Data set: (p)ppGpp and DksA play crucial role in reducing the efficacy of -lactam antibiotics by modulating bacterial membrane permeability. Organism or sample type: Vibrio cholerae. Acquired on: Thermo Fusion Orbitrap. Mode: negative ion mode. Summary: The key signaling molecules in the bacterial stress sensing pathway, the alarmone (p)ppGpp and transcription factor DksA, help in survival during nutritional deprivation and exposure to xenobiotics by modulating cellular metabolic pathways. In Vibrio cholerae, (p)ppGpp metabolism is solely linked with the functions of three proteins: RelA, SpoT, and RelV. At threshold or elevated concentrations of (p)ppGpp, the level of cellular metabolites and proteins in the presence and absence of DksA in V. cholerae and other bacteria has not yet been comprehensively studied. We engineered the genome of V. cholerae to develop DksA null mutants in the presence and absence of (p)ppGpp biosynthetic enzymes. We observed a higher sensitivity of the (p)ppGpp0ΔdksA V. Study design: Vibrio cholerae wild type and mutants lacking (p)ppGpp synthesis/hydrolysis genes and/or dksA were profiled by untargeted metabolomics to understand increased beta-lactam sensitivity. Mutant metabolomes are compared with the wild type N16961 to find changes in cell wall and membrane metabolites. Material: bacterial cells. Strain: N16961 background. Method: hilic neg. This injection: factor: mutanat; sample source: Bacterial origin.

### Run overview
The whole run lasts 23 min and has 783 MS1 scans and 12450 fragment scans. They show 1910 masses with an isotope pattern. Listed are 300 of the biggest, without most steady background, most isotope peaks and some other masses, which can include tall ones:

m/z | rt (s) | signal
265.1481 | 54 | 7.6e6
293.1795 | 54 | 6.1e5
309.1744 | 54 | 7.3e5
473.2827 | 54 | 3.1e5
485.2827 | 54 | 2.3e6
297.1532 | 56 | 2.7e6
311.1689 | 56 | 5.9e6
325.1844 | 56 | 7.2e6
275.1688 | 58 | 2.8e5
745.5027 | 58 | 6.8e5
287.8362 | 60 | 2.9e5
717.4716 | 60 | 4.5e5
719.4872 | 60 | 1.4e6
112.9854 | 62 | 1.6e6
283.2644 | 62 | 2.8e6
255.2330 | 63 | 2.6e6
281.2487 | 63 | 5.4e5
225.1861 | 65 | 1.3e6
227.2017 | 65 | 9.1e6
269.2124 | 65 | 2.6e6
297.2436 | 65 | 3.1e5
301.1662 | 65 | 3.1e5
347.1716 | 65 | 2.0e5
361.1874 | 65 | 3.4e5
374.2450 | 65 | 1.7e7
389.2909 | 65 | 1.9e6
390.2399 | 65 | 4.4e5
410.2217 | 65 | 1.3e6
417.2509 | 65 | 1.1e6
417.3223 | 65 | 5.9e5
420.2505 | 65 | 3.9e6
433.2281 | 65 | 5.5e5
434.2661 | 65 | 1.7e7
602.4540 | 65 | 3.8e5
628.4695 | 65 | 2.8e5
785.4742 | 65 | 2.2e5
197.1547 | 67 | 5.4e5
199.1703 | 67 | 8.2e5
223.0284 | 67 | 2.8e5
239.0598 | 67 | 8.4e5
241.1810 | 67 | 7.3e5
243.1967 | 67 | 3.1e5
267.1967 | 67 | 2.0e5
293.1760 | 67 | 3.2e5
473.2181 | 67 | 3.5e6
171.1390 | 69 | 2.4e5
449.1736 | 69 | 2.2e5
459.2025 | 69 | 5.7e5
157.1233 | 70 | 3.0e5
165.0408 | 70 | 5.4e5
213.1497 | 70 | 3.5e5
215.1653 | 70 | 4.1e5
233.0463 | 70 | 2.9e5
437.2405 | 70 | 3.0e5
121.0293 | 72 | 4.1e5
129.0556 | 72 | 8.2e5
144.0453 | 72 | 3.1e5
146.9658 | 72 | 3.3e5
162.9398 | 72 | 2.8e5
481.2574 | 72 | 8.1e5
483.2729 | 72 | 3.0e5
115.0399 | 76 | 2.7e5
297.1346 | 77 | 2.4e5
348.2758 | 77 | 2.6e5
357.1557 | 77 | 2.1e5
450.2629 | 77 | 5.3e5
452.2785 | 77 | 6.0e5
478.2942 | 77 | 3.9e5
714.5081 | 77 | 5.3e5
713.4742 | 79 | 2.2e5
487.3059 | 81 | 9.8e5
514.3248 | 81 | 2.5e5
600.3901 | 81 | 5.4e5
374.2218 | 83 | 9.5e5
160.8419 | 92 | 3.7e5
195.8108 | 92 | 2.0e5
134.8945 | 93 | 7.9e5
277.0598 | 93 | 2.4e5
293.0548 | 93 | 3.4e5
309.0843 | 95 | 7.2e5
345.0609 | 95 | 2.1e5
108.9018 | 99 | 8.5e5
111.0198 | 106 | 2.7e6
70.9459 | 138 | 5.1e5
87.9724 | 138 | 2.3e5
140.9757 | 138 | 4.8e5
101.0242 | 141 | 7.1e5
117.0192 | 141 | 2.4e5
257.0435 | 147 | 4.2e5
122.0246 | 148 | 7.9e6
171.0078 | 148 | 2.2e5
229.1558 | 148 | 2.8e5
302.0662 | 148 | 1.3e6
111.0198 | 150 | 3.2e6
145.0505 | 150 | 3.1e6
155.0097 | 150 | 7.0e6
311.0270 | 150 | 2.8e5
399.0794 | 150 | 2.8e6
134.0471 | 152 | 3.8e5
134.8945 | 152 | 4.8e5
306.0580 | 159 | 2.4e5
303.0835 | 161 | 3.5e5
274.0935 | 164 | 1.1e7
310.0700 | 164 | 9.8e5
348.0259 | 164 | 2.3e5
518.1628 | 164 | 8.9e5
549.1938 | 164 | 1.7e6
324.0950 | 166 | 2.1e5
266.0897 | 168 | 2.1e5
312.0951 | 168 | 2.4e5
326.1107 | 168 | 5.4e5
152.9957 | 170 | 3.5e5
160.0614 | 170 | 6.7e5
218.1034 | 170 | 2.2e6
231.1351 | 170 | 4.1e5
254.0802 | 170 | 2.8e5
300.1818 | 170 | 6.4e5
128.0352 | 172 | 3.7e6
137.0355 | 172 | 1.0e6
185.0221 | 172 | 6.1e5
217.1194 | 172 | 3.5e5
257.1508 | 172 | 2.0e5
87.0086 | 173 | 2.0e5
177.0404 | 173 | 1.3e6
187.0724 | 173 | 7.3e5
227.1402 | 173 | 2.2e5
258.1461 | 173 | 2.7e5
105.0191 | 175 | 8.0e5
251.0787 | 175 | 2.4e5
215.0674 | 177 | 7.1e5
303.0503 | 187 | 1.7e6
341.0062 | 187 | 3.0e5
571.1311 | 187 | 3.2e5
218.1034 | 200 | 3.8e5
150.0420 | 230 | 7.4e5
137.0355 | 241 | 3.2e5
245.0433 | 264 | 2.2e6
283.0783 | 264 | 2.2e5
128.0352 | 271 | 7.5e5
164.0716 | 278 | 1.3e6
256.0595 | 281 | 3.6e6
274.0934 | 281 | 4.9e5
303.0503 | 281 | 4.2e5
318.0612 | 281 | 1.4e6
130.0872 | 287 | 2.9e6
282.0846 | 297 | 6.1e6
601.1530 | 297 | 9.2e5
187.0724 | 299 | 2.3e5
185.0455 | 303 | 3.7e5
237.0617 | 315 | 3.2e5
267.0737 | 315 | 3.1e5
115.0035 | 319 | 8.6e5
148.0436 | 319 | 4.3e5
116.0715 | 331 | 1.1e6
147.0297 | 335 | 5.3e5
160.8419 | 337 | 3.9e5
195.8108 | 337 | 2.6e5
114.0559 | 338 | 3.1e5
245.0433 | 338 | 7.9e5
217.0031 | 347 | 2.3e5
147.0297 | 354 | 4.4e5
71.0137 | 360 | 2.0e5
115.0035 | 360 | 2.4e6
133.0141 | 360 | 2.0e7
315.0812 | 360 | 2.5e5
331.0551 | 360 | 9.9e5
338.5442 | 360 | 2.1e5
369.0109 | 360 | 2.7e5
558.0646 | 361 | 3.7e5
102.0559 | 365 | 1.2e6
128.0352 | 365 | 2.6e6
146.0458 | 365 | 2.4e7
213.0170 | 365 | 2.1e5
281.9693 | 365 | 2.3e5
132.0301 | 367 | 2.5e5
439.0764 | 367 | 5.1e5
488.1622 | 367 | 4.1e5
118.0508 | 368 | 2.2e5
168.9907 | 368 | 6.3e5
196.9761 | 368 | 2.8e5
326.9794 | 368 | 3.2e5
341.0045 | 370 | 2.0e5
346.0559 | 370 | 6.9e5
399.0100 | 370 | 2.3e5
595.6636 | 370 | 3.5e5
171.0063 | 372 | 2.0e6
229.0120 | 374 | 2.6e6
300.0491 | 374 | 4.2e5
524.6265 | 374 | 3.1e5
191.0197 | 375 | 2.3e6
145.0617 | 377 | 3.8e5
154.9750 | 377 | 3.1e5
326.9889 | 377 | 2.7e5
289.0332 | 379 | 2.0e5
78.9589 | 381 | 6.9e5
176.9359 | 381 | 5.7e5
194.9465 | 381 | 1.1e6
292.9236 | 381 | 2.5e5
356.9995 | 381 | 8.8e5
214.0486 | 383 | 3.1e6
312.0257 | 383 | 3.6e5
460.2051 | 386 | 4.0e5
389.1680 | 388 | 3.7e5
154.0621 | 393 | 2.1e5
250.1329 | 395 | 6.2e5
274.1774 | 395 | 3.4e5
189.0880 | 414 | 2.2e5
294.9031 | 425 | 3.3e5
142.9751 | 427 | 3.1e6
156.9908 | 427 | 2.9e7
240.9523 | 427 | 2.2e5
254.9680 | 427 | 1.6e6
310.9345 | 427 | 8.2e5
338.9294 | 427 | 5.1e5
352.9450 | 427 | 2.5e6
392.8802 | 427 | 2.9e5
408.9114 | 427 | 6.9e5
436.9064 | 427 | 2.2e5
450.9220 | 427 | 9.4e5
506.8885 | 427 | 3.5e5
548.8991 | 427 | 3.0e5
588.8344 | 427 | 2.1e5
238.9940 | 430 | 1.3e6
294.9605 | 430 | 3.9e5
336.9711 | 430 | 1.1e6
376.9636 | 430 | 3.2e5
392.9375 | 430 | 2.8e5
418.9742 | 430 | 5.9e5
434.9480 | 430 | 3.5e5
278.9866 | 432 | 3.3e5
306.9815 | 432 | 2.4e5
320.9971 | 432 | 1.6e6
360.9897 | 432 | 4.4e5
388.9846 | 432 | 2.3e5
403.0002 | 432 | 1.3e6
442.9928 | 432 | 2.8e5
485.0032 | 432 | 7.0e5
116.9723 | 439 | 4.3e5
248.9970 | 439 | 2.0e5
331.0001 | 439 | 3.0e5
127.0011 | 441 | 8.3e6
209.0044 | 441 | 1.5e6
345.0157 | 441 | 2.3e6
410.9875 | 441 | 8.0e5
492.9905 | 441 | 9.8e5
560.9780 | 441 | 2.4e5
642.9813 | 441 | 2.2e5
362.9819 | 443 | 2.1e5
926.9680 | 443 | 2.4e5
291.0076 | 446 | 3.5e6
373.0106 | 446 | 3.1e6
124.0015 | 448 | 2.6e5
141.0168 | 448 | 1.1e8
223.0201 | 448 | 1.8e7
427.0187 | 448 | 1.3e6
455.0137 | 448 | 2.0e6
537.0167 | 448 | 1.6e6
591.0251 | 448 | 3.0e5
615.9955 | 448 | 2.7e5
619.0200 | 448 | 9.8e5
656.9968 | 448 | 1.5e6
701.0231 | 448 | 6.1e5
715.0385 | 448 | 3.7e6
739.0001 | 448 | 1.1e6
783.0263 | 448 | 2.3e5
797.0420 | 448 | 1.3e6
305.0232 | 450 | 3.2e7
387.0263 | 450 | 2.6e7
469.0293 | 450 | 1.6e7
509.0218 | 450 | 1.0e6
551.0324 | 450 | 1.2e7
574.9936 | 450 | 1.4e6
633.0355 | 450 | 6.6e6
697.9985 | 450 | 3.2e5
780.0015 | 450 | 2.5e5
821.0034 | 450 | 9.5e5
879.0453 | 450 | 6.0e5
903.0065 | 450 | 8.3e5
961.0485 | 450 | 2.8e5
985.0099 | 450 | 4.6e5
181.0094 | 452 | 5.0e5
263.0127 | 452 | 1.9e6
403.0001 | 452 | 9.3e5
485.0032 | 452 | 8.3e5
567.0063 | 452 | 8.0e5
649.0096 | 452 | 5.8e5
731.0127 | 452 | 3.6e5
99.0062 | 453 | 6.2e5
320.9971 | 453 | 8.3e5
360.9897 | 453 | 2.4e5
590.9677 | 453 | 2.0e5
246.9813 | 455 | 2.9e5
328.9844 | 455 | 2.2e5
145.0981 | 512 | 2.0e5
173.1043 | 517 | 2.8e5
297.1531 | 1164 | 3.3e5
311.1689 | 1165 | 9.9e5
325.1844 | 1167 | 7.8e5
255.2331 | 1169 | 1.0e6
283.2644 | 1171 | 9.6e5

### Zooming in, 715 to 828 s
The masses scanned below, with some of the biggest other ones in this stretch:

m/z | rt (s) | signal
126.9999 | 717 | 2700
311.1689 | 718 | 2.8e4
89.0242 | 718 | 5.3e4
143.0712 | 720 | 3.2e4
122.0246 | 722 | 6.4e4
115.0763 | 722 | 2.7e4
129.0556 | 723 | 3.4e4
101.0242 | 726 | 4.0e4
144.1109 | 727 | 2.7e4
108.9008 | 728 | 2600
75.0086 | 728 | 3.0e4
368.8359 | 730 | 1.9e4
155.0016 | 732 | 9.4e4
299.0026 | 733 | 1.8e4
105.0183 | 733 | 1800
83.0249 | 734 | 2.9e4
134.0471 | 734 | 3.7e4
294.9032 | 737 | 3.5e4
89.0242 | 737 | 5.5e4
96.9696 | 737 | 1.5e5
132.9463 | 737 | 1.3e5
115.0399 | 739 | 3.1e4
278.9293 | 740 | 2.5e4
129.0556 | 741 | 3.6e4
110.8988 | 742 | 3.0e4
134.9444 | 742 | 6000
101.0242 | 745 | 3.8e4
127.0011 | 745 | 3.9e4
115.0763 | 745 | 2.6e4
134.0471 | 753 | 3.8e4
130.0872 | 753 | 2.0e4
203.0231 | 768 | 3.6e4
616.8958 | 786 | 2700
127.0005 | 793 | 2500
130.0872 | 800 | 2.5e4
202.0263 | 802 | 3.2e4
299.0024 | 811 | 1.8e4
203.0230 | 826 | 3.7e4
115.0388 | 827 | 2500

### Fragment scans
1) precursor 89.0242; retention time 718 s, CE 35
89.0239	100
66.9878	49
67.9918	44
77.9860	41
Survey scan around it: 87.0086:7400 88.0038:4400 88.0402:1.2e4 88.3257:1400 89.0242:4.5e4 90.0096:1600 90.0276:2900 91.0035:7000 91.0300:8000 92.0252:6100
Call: Tentative composition C3H5O3-. A better scan would help confirm this.

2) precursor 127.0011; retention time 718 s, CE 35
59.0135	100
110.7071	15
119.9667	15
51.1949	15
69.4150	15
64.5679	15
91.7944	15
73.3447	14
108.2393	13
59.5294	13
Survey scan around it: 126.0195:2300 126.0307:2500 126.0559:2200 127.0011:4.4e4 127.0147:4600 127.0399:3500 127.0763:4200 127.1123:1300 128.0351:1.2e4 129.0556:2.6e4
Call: The ion is C3H4NaO4-. This ion alone may not settle the call. Some main peaks are unassigned, so the spectrum may be mixed.

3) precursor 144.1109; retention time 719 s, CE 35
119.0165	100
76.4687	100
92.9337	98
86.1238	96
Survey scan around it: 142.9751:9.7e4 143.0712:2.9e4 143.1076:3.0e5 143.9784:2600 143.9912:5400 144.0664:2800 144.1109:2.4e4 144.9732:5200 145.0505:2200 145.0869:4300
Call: Tentative composition C8H15O2-. What was isolated is the M+1 isotope of that ion.

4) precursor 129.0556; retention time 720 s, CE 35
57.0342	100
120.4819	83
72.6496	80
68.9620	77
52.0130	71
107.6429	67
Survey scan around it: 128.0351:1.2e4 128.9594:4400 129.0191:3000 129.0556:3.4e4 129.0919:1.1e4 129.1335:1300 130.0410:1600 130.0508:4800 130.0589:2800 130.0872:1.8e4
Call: The ion is C6H9O3-. Some main peaks are unassigned, so the spectrum may be mixed.

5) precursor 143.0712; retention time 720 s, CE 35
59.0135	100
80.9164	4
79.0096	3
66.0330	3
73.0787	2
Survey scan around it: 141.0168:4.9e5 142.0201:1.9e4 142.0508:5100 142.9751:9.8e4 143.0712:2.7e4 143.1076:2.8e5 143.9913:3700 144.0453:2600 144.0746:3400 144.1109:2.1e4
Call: Likely formula C7H12O3 ([M-H]-, ion C7H11O3-). The spectrum may be mixed.
Assigned peaks: 59.0135 C2H3O2- (loss of C5H8O)

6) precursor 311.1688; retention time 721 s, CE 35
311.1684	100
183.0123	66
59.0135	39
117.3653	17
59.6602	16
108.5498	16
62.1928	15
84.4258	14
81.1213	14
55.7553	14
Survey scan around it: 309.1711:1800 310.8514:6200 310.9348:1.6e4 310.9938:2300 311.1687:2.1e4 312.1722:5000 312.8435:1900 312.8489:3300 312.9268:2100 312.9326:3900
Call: Tentative composition C17H27O3S-. A better scan would help confirm this. The spectrum may be mixed.

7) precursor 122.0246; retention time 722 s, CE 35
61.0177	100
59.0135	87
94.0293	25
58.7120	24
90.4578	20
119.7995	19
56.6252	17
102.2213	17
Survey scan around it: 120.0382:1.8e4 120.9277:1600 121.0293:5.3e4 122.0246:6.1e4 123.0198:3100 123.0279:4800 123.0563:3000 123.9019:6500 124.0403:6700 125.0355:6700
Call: Tentative composition C6H4NO2-. A better scan would help confirm this.

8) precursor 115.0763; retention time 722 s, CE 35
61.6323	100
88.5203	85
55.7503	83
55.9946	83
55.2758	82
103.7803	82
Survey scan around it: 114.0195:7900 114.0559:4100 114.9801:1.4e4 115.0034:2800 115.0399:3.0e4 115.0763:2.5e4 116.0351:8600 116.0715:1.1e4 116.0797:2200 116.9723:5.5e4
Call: Tentative composition C6H11O2-. A better scan would help confirm this. Some main peaks are unassigned, so the spectrum may be mixed. The spectrum may be mixed.

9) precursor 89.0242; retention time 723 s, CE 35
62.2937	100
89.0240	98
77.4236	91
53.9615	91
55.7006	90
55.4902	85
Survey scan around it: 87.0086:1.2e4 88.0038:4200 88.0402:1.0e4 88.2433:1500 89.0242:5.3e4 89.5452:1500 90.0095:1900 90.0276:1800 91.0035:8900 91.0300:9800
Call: Tentative composition C3H5O3-. A better scan would help confirm this. Some main peaks are unassigned, so the spectrum may be mixed.

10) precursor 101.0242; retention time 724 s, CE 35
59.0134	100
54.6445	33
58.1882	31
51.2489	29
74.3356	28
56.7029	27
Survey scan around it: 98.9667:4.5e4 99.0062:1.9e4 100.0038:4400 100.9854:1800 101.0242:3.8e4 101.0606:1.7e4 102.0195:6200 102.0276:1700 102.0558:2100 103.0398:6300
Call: The ion is C4H5O3-. A better scan would help confirm this. Some main peaks are unassigned, so the spectrum may be mixed.

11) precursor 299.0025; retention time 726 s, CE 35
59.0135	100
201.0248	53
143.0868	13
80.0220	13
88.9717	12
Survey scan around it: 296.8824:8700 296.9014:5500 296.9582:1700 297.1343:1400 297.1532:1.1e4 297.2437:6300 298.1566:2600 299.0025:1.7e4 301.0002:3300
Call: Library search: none. Formula: undetermined. Neutral losses: H3PO4 to 201.0248.

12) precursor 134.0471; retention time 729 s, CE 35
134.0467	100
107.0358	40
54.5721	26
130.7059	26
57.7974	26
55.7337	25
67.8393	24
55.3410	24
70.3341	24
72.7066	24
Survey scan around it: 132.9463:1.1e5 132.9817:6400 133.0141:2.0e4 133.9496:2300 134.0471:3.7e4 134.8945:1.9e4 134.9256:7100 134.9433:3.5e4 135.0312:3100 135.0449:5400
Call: The ion is C5H4N5-. A better scan would help confirm this. Some main peaks are unassigned, so the spectrum may be mixed.

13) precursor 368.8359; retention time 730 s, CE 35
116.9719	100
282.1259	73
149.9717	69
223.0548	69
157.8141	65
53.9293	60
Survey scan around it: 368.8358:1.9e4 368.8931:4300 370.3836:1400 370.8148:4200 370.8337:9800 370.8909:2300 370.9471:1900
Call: Likely inorganic or metal-containing ion.

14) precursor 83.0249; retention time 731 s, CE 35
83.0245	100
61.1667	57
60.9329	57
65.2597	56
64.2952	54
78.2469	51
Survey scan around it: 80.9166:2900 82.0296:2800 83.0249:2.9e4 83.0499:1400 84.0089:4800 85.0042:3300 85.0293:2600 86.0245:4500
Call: Tentative composition C3H3N2O-. A better scan would help confirm this. Some main peaks are unassigned, so the spectrum may be mixed.

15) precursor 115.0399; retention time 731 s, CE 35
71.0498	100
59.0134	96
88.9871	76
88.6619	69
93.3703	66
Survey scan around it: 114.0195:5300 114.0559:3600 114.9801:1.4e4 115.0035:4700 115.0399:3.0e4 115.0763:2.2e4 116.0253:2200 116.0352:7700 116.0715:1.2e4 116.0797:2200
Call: Likely formula C5H8O3 ([M-H]-, ion C5H7O3-). Some main peaks are unassigned, so the spectrum may be mixed. The spectrum may be mixed.

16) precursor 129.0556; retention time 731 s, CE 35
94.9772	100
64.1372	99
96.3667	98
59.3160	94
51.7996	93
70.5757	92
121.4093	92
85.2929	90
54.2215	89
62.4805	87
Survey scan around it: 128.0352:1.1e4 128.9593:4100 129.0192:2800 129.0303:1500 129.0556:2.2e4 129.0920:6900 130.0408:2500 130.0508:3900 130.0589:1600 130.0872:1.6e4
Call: Tentative composition C6H9O3-. A better scan would help confirm this. Some main peaks are unassigned, so the spectrum may be mixed.

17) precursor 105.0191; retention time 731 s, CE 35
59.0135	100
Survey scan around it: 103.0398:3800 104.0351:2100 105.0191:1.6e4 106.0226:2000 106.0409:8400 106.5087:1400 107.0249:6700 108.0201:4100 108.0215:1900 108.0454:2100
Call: Tentative composition C3H5O4-.
Assigned peaks: 59.0135 C2H3O2- (loss of CH2O2)

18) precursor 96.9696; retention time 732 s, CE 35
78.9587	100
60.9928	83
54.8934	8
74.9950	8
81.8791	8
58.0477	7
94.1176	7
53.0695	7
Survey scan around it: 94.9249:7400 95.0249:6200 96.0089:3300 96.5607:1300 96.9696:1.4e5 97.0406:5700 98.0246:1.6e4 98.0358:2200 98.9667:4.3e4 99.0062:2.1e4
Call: Likely formula CH3ClO3 ([M-H]-, ion CH2ClO3-). A better scan would help confirm this.
Ranked candidates: chloromethanetriol, OC(O)(O)Cl as [M-H]- 0.23; Carbonic acid, O=C(O)O as [M+Cl]- 0.06; something else 0.71
Assigned peaks: 78.9587 CClO2- (loss of H2O); 60.9928 CHO3- (loss of HCl)

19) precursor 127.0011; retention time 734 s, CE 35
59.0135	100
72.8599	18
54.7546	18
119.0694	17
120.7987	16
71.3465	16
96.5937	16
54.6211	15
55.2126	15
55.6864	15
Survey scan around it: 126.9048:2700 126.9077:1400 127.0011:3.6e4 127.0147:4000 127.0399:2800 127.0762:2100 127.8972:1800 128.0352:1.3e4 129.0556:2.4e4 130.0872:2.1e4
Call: The ion is C3H4NaO4-. This ion alone may not settle the call. Some main peaks are unassigned, so the spectrum may be mixed.

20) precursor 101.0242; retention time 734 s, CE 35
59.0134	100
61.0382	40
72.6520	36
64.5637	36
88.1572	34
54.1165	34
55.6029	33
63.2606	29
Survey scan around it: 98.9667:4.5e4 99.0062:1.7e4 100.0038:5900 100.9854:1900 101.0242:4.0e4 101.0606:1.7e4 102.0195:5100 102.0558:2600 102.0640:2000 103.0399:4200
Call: The ion is C4H5O3-. A better scan would help confirm this. Some main peaks are unassigned, so the spectrum may be mixed.

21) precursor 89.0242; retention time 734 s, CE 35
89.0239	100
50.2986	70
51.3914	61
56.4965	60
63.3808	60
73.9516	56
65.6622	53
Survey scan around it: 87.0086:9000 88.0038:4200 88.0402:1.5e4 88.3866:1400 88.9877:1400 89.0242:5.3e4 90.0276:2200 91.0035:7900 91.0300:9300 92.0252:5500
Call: Tentative composition C3H5O3-. A better scan would help confirm this. Some main peaks are unassigned, so the spectrum may be mixed.

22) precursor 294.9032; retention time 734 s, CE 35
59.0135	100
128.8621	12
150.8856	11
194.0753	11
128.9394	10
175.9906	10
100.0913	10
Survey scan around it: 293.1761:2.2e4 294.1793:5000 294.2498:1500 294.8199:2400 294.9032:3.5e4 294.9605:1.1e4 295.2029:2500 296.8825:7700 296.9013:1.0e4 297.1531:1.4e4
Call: Likely salt cluster ion: C4H6O8ClK2-. A better scan would help confirm this.

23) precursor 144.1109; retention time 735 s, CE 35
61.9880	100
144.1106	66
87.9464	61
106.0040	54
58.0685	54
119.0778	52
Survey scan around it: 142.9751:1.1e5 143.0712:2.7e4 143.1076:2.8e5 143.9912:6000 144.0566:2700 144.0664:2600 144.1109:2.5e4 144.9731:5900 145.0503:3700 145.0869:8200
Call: Tentative composition C8H15O2-. What was isolated is the M+1 isotope of that ion.

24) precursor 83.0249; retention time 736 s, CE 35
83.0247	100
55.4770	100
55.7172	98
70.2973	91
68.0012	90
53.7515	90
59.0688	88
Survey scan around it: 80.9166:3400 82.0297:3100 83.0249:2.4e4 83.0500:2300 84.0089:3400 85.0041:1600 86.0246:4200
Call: Tentative composition C3H3N2O-. A better scan would help confirm this. Some main peaks are unassigned, so the spectrum may be mixed.

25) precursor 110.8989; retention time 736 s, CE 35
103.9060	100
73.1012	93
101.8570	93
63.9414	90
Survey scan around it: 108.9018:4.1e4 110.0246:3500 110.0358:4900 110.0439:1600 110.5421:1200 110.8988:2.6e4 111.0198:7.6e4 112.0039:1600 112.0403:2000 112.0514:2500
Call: Likely inorganic or metal-containing ion. The spectrum may be mixed.

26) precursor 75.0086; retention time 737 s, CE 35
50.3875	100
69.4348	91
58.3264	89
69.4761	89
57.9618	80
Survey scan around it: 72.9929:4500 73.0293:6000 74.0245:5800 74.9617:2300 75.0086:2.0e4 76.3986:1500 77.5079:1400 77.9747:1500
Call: Tentative composition C2H3O3-. Possibly formed in the source. Some main peaks are unassigned, so the spectrum may be mixed.

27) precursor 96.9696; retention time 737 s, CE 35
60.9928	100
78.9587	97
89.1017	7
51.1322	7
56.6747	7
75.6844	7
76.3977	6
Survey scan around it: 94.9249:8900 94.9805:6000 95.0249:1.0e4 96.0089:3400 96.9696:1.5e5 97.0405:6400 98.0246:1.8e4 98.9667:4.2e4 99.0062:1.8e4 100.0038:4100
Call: Likely formula CH3ClO3 ([M-H]-, ion CH2ClO3-). A better scan would help confirm this.
Ranked candidates: chloromethanetriol, OC(O)(O)Cl as [M-H]- 0.19; Carbonic acid, O=C(O)O as [M+Cl]- 0.04; something else 0.77
Assigned peaks: 78.9587 CClO2- (loss of H2O); 60.9928 CHO3- (loss of HCl)

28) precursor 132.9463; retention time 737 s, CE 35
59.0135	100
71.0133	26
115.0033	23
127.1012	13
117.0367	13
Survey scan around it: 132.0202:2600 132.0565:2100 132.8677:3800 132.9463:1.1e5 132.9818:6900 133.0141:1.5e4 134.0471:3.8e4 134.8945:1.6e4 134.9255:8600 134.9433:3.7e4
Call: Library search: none. Formula: undetermined.

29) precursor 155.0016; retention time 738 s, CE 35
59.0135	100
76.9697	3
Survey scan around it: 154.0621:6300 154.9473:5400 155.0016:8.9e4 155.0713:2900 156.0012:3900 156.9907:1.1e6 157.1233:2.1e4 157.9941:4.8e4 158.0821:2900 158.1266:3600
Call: Tentative composition C3H7O5S-. This spectrum alone may not be enough to confirm it.
Ranked candidates for C3H8O5S [M-H]-: LLQ, O=S(=O)(O)CC(O)CO 0.45; 2,2-dihydroxypropane-1-sulfonic acid, CC(O)(O)CS(=O)(=O)O 0.03; something else 0.52
Assigned peaks: 59.0135 C2H3O2- (loss of CH4O3S)

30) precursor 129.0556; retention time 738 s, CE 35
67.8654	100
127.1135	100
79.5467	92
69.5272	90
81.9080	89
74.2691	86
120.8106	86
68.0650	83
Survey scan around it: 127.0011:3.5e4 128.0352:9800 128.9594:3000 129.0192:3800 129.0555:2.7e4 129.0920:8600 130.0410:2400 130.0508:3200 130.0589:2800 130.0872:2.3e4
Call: The ion is C6H9O3-. A better scan would help confirm this. Some main peaks are unassigned, so the spectrum may be mixed.

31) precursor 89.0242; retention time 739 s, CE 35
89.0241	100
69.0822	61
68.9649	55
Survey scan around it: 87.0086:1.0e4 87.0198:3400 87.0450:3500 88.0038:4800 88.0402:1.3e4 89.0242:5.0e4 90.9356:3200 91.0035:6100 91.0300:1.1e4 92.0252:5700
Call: Tentative composition C3H5O3-. Possibly formed in the source.

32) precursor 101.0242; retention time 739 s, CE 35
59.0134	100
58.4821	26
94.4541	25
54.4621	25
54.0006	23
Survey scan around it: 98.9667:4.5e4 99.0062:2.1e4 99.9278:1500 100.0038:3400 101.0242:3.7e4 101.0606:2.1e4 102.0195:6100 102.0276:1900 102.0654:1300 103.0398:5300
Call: The ion is C4H5O3-. A better scan would help confirm this.
Assigned peaks: 59.0134 C2H3O2- (loss of C2H2O)

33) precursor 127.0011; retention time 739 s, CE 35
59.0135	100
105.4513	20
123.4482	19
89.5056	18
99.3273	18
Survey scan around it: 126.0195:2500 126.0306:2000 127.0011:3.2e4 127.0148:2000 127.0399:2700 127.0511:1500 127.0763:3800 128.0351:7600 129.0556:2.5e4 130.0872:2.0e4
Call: Likely formula C3H6O4 ([M+Na-2H]-, ion C3H4NaO4-). This ion alone may not settle the call.
Assigned peaks: 59.0135 C2H3O2- (loss of CHNaO2)

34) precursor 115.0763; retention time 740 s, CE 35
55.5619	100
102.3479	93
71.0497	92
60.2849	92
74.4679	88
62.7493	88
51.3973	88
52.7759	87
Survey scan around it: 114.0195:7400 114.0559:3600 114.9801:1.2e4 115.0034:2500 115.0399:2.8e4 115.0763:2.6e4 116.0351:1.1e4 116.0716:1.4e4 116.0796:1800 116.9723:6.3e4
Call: Tentative composition C6H11O2-. A better scan would help confirm this. Some main peaks are unassigned, so the spectrum may be mixed. The spectrum may be mixed.

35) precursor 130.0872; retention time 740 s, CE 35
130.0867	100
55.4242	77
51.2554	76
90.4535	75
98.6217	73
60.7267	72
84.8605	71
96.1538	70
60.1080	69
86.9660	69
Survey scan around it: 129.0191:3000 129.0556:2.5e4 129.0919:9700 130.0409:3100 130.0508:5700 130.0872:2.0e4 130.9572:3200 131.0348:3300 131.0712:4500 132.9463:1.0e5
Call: Tentative composition C6H12NO2-. A better scan would help confirm this. Some main peaks are unassigned, so the spectrum may be mixed.

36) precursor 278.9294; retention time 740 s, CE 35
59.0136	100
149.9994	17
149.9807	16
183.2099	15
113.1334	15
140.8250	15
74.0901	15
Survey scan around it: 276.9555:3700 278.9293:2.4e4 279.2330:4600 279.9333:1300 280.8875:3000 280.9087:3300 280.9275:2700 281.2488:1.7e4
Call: Likely salt cluster ion: C4H6O8ClNaK-. A better scan would help confirm this.

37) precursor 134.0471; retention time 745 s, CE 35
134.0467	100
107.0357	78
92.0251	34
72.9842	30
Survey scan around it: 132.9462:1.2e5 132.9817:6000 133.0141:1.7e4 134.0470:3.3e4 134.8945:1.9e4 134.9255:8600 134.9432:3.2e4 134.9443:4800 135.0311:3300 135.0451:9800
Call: The ion is C5H4N5-.
Assigned peaks: 134.0467 C5H4N5- (precursor); 107.0357 C4H3N4- (loss of HCN); 92.0251 C4H2N3- (loss of CH2N2)

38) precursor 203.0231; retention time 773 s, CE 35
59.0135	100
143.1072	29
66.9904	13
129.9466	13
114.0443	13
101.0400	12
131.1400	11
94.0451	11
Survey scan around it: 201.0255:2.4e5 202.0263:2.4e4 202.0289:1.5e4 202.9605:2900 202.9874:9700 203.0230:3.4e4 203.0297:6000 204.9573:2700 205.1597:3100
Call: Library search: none. Formula candidates: C4H11O7S- 0.11.

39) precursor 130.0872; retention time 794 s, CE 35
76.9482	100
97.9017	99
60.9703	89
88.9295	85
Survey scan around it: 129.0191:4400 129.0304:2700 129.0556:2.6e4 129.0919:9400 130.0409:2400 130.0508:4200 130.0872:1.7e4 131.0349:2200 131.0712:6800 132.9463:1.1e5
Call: Tentative composition C6H12NO2-. Some main peaks are unassigned, so the spectrum may be mixed.

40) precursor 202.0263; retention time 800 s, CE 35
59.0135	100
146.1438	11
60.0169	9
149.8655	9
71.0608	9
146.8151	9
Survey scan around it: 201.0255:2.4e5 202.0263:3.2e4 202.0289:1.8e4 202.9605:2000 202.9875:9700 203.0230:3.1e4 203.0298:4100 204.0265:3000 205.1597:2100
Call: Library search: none. Formula: undetermined.

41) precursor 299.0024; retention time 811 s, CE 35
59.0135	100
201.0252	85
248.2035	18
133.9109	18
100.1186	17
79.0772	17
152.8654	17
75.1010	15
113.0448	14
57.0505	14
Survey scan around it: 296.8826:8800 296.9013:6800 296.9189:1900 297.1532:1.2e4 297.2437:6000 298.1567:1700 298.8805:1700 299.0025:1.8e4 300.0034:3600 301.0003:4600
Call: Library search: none. Formula: undetermined. Neutral losses: H3PO4 to 201.0252.

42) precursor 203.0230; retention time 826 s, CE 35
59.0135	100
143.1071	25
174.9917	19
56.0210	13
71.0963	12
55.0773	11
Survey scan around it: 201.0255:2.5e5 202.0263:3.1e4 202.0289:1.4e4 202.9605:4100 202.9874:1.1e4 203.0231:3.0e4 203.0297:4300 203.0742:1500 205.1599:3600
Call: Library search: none. Formula candidates: C4H11O7S- 0.55. If C4H11O7S-: fragments: 174.9917 C2H7O7S-, 59.0135 C2H3O2-. Neutral losses: C2H4 to 174.9917.

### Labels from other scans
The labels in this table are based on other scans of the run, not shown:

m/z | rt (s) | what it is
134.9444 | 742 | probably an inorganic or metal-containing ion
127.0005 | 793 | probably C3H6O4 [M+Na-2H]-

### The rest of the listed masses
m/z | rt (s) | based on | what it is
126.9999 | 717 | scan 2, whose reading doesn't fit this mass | unassigned
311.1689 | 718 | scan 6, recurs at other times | tentatively C17H27O3S- (the spectrum may be mixed) (perhaps background, or a peak's tail)
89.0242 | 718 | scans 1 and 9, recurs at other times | tentatively C3H5O3- (perhaps background, or a peak's tail)
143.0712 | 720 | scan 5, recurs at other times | probably C7H12O3 [M-H]- (the spectrum may be mixed) (perhaps background, or a peak's tail)
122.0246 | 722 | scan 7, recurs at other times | tentatively C6H4NO2- (perhaps background, or a peak's tail)
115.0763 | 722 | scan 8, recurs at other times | tentatively C6H11O2- (the spectrum may be mixed) (perhaps background, or a peak's tail)
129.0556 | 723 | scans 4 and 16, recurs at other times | probably C6H9O3- (the spectrum may be mixed) (perhaps background, or a peak's tail)
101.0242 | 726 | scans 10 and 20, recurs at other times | probably C4H5O3- (the spectrum may be mixed) (perhaps background, or a peak's tail)
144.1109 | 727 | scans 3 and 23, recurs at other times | perhaps an isotope peak of C8H15O2- (perhaps background, or a peak's tail)
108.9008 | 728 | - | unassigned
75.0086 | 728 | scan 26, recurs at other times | tentatively C2H3O3- (the spectrum may be mixed) (perhaps background, or a peak's tail)
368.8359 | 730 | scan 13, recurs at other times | probably an inorganic or metal-containing ion (perhaps background, or a peak's tail)
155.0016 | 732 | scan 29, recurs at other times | tentatively C3H7O5S- (perhaps background, or a peak's tail)
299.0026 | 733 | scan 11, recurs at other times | unassigned (perhaps background, or a peak's tail)
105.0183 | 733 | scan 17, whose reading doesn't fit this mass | unassigned
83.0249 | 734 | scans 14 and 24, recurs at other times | tentatively C3H3N2O- (the spectrum may be mixed) (perhaps background, or a peak's tail)
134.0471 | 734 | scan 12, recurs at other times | probably C5H4N5- (the spectrum may be mixed) (perhaps background, or a peak's tail)
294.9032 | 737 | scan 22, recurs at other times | probably a salt cluster ion (perhaps background, or a peak's tail)
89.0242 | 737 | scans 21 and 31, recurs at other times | tentatively C3H5O3- (the spectrum may be mixed) (perhaps background, or a peak's tail)
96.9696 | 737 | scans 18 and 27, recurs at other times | probably CH3ClO3 [M-H]- (perhaps background, or a peak's tail)
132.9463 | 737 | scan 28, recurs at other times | unassigned (perhaps background, or a peak's tail)
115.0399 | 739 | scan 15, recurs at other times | probably C5H8O3 [M-H]- (the spectrum may be mixed) (perhaps background, or a peak's tail)
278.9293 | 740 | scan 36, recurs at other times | probably a salt cluster ion (perhaps background, or a peak's tail)
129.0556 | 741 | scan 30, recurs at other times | probably C6H9O3- (the spectrum may be mixed) (perhaps background, or a peak's tail)
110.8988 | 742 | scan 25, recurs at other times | probably an inorganic or metal-containing ion (perhaps background, or a peak's tail)
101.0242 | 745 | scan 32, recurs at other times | probably C4H5O3- (perhaps background, or a peak's tail)
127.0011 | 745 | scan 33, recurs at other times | probably C3H6O4 [M+Na-2H]- (perhaps background, or a peak's tail)
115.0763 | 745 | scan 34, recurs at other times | tentatively C6H11O2- (the spectrum may be mixed) (perhaps background, or a peak's tail)
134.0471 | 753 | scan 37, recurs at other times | C5H4N5- (perhaps background, or a peak's tail)
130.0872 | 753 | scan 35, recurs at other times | tentatively C6H12NO2- (the spectrum may be mixed) (perhaps background, or a peak's tail)
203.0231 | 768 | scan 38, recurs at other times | unassigned (perhaps background, or a peak's tail)
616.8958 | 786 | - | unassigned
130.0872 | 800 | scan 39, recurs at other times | tentatively C6H12NO2- (the spectrum may be mixed) (perhaps background, or a peak's tail)
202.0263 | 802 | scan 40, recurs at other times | unassigned (perhaps background, or a peak's tail)
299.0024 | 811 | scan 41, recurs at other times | unassigned (perhaps background, or a peak's tail)
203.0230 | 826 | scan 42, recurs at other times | unassigned (perhaps background, or a peak's tail)
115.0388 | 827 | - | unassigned